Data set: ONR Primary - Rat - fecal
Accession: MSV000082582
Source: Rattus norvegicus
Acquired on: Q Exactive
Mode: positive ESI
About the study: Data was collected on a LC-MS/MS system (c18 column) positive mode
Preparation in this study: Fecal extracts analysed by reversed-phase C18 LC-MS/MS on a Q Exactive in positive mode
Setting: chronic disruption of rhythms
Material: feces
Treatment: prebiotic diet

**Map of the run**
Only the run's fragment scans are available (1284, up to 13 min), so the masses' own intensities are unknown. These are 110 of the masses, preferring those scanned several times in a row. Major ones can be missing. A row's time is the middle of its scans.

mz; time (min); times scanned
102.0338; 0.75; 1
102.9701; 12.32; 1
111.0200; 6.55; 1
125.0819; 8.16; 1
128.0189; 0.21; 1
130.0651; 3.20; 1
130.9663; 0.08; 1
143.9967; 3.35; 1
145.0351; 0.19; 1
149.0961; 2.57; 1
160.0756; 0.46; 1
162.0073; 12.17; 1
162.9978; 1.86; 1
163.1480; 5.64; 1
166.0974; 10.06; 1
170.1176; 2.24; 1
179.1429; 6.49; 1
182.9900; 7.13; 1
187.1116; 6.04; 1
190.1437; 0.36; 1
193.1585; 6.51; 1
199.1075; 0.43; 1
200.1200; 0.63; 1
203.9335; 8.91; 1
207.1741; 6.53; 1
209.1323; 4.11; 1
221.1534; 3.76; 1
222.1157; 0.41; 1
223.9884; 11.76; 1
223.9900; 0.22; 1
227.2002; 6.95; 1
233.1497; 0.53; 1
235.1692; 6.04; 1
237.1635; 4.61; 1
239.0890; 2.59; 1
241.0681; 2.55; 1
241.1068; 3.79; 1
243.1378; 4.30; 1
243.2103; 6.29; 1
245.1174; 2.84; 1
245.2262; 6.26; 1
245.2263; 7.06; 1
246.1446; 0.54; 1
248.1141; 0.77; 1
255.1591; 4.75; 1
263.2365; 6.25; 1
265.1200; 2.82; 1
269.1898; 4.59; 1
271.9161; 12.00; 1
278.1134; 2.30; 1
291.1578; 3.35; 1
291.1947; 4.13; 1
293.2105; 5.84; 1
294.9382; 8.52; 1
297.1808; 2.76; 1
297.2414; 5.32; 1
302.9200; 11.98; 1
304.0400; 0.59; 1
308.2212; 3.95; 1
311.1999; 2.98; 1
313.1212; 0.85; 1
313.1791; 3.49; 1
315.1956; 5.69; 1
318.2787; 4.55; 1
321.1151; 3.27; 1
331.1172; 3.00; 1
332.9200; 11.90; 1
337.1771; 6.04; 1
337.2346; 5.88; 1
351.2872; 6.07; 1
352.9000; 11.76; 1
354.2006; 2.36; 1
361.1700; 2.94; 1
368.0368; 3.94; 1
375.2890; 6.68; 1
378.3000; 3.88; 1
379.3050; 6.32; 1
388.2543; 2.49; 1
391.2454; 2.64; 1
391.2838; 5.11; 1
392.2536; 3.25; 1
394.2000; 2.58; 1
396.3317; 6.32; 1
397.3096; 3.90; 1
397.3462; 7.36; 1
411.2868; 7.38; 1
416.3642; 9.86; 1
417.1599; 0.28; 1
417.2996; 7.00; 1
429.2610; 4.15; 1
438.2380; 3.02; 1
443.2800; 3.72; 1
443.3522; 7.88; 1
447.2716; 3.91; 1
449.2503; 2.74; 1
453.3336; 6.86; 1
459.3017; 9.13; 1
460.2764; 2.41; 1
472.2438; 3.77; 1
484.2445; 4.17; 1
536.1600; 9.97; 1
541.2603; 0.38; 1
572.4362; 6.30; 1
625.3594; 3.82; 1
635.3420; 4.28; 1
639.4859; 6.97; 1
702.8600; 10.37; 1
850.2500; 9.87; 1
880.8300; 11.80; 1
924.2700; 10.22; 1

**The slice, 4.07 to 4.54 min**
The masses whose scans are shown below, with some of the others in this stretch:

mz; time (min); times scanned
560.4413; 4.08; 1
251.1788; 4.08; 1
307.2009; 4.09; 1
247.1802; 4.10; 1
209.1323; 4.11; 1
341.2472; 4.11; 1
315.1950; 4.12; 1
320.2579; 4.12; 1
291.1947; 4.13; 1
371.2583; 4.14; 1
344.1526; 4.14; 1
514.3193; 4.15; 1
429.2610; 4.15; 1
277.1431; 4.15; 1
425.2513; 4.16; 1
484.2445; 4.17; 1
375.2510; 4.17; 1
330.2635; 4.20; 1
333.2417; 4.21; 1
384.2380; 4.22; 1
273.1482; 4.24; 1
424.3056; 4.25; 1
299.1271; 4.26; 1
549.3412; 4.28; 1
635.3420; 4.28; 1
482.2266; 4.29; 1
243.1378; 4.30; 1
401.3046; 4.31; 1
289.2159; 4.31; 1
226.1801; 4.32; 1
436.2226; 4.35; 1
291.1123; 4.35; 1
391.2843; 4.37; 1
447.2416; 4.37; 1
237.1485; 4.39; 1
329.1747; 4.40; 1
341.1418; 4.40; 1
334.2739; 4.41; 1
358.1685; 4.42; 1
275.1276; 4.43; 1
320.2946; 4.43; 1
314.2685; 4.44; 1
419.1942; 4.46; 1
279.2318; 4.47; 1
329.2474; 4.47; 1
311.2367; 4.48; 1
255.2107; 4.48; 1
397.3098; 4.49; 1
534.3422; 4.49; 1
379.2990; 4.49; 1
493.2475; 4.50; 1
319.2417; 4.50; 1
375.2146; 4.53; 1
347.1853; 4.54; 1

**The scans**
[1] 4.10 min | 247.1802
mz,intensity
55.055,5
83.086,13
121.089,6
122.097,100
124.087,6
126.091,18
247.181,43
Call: Ion formula C15H23N2O+; adduct and structure open. (p = 0.98)

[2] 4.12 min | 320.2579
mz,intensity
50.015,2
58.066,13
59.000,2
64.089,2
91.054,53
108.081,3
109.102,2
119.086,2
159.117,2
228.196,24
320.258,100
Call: Ion C20H34NO2+, likely [M]+ of C20H34NO2; structure open. (p = 0.93).
Possible structures for C20H34NO2 [M]+ (probability): C[N+](C)(CCCCCCCCCCC(=O)O)Cc1ccccc1 (in silico): 0.17; something else: 0.83

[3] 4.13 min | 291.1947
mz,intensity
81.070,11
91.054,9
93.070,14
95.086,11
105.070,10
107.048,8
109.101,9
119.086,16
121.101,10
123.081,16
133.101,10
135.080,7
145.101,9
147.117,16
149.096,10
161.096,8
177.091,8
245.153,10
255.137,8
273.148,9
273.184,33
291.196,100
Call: Ion formula C18H27O3+; adduct and structure open. (p = 1.00)

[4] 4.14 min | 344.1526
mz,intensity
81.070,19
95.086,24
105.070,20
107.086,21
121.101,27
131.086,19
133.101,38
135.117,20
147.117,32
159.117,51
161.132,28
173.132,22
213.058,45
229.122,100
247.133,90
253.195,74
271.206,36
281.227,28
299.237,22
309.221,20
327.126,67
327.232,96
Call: Ion C16H26NO5S+, likely [M+NH4]+ of C16H22O5S; structure open. (p = 0.94)

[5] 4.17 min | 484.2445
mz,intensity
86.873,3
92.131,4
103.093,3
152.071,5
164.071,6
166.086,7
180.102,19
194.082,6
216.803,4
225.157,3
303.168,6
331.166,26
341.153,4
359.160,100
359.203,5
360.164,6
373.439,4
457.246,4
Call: Ion C26H34N3O6+, likely [M+H]+ of C26H33N3O6; structure open. (p = 0.92)

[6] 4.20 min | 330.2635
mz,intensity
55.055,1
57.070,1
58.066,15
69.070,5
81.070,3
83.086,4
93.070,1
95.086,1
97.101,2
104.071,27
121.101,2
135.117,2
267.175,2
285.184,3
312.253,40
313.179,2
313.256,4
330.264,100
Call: Ion formula C18H36NO4+; adduct and structure open. (p = 1.00). Likely class: Carboxylic acids and derivatives.
Possible structures for C18H35NO4 [M+H]+ (probability): C[N+](C)(CCCCCCCCCCCCCC(=O)O)CC(=O)[O-] (in silico): 0.12; something else: 0.88

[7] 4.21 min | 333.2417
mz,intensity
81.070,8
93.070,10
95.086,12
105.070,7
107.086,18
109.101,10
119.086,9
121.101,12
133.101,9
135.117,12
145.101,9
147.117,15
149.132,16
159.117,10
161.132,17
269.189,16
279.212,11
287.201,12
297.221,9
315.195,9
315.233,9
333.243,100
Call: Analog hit: cholic acid | CC(CCC(=O)O)C1CCC2C3C(O)CC4CC(O)CCC4(C)C3CC(O)C12C | [M+H-H2O]+ | delta -58.0419 | -C3H6O. (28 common, 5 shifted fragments) Ion formula C21H33O3+. The scaffold is a hypothesis.

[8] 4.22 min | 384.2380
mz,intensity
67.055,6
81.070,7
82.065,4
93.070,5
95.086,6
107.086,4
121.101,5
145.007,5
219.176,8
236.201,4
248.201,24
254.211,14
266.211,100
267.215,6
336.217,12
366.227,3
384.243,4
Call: Best ion formula, uncertain: C20H34NO6+. (p = 0.76)

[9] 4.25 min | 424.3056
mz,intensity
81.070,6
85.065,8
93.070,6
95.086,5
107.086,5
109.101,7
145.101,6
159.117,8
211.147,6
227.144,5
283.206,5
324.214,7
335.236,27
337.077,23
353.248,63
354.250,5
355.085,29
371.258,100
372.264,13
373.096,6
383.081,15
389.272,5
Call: Ion C24H42NO5+, likely [M+NH4]+ of C24H38O5; structure open. (p = 0.94).
Possible structures for C24H38O5 [M+NH4]+ (probability): 3-alpha-7-beta-12-keto, CC(CCC(=O)O)C1CCC2C3C(O)CC4CC(O)CCC4(C)C3CC(=O)C12C: 0.26; 7-Ketodeoxycholic acid, CC(CCC(=O)O)C1CCC2C3C(=O)CC4CC(O)CCC4(C)C3CC(O)C12C: 0.17; 3beta,7alpha,12alpha-Trihydroxychol-5-en-24-oic Acid, CC(CCC(=O)O)C1CCC2C3C(O)C=C4CC(O)CCC4(C)C3CC(O)C12C: 0.06; CC(CCC(=O)O)C1CCC2C3CCC4CC(O)CC(=O)C4(C)C3CC(O)C12C: 0.04; something else: 0.47

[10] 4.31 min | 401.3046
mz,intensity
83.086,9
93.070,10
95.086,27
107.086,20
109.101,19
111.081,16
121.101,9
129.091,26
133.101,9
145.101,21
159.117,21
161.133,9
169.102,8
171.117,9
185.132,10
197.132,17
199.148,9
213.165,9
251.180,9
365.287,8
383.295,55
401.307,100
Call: Ion formula C26H41O3+; adduct and structure open. (p = 1.00)

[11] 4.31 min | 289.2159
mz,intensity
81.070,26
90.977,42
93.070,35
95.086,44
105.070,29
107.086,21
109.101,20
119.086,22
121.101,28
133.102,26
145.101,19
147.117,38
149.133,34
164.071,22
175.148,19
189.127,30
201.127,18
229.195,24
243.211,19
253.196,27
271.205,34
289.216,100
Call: Ion formula C19H29O2+; adduct and structure open. (p = 1.00).
Possible structures (probability): Oxandrolone, CC12COC(=O)CC1CCC1C2CCC2(C)C1CCC2(C)O as [M+H-H2O]+: 0.11; CC1CCC2C3CCC4CC(=O)OC(O)C4(C)C3CCC12C as [M+H-H2O]+: 0.06; CC12CCC(=O)OC1CCC1C2CCC2(C)C1CCC2(C)O as [M+H-H2O]+: 0.03; CC12CC(=O)C3C(CCC4CCCCC43C)C1CCC2=O as [M+H]+: 0.03; something else: 0.77

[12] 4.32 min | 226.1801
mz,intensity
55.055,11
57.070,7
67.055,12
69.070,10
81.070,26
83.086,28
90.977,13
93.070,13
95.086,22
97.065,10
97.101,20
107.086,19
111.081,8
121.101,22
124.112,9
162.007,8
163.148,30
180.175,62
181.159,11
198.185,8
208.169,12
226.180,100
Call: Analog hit: FA 13:1;O2 | [M+H-H2O]+ | delta -0.9840 | +HN -O. (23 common, 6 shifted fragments) That gives C13H24NO2+. Most simply O replaced by NH (such as acid to amide), position undetermined. The scaffold is a hypothesis.

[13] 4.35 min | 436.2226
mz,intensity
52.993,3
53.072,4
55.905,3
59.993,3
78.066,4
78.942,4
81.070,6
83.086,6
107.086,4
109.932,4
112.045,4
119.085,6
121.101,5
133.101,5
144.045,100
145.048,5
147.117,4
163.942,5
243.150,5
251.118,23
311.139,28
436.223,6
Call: Ion formula C25H30N3O4+; adduct and structure open. (p = 0.94)

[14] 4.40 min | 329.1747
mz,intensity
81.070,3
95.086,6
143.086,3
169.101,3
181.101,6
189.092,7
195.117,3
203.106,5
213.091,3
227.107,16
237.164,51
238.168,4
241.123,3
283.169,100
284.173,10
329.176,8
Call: Ion formula C20H25O4+; adduct and structure open. (p = 1.00)

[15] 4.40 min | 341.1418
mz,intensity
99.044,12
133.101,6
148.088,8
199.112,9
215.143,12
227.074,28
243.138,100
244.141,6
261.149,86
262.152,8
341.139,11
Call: Ion formula C17H25O5S+; adduct and structure open. Another ion of the same compound would help confirm this. (p = 0.94)

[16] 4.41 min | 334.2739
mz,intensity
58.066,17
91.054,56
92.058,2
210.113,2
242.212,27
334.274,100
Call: Ion C21H36NO2+, likely [M]+ of C21H36NO2; structure open. (p = 0.98).
Possible structures for C21H36NO2 [M]+ (probability): C[N+](C)(CCCCCCCCCCCC(=O)O)Cc1ccccc1 (in silico): 0.20; something else: 0.80

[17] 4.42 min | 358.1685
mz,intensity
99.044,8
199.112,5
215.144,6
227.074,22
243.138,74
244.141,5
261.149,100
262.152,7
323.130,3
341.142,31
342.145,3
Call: Ion C17H28NO5S+, likely [M+NH4]+ of C17H24O5S; structure open. (p = 0.97)

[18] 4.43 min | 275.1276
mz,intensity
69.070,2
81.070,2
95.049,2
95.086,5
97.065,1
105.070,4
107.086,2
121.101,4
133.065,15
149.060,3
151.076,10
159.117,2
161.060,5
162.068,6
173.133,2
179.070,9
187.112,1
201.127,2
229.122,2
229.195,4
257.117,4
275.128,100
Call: Ion formula C16H19O4+; adduct and structure open. (p = 1.00)

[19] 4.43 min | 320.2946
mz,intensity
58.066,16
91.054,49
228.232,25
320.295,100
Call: Ion C21H38NO+, likely [M]+ of C21H38NO; structure open. (p = 0.95).
Possible structures for C21H38NO [M]+ (probability): benzyl-(12-hydroxydodecyl)-dimethylazanium, C[N+](C)(CCCCCCCCCCCCO)Cc1ccccc1: 0.48; benzyl-(2-hydroxydodecyl)-dimethylazanium, CCCCCCCCCCC(O)C[N+](C)(C)Cc1ccccc1: 0.12; benzyl-(11-hydroxydodecyl)-dimethylazanium, CC(O)CCCCCCCCCC[N+](C)(C)Cc1ccccc1: 0.10; something else: 0.30

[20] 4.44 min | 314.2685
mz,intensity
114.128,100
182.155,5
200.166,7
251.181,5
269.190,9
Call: Best ion formula, uncertain: C18H36NO3+. Another ion of the same compound would help confirm this. (p = 0.57)

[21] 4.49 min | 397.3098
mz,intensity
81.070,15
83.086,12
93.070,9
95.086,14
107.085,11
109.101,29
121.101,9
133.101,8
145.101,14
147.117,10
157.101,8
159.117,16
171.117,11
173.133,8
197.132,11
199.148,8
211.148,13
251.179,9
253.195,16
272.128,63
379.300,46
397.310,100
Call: Ion formula C27H41O2+; adduct and structure open. (p = 1.00)

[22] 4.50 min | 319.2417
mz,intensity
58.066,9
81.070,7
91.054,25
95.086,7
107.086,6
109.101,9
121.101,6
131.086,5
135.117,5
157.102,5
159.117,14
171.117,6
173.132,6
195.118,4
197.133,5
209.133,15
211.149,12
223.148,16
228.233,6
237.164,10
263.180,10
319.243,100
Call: Ion formula C24H31+; adduct and structure open. (p = 0.93)

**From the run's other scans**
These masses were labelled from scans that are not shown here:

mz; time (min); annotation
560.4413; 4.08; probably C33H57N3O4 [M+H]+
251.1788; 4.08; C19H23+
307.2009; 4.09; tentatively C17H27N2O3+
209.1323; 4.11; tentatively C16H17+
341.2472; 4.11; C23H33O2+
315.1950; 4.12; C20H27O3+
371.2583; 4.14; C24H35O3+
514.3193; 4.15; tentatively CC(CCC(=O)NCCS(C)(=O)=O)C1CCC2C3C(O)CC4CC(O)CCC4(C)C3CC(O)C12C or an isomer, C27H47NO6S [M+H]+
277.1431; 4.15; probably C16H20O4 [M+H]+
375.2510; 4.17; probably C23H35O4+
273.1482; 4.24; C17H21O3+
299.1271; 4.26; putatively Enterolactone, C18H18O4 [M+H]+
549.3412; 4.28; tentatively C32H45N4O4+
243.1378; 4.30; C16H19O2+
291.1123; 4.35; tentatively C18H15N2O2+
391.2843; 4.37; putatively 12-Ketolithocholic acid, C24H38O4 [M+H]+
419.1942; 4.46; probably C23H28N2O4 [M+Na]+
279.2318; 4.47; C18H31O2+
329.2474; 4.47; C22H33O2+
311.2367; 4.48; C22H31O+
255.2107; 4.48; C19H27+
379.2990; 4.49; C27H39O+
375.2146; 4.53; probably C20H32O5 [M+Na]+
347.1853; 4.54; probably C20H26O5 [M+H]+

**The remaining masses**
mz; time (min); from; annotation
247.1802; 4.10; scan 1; C15H23N2O+
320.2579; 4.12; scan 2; probably C20H34NO2 [M]+
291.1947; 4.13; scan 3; C18H27O3+
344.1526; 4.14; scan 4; probably C16H22O5S [M+NH4]+
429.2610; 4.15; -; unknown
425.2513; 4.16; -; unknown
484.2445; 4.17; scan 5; probably C26H33N3O6 [M+H]+
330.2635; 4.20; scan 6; C18H36NO4+
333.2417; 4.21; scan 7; C21H33O3+
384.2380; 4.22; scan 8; tentatively C20H34NO6+
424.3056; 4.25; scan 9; probably C24H38O5 [M+NH4]+
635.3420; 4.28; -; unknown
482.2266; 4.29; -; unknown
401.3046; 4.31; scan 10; C26H41O3+
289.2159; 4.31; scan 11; C19H29O2+
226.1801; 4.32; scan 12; C13H24NO2+
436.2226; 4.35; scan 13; C25H30N3O4+
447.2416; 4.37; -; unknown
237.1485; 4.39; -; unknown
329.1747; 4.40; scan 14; C20H25O4+
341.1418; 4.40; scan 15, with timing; probably [M+H]+ of the molecule that gives 358.1685 (C17H24O5S)
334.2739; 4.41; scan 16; probably C21H36NO2 [M]+
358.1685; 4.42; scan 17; probably C17H24O5S [M+NH4]+
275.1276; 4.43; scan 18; C16H19O4+
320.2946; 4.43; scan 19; probably C21H38NO [M]+
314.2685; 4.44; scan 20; tentatively C18H36NO3+
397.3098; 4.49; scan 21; C27H41O2+
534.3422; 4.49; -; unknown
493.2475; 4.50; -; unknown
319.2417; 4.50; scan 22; C24H31+

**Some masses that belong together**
- At 4.42 min, 2 masses probably come from one molecule, C17H24O5S: 358.1685 [M+NH4]+ and 341.1418 [M+H]+.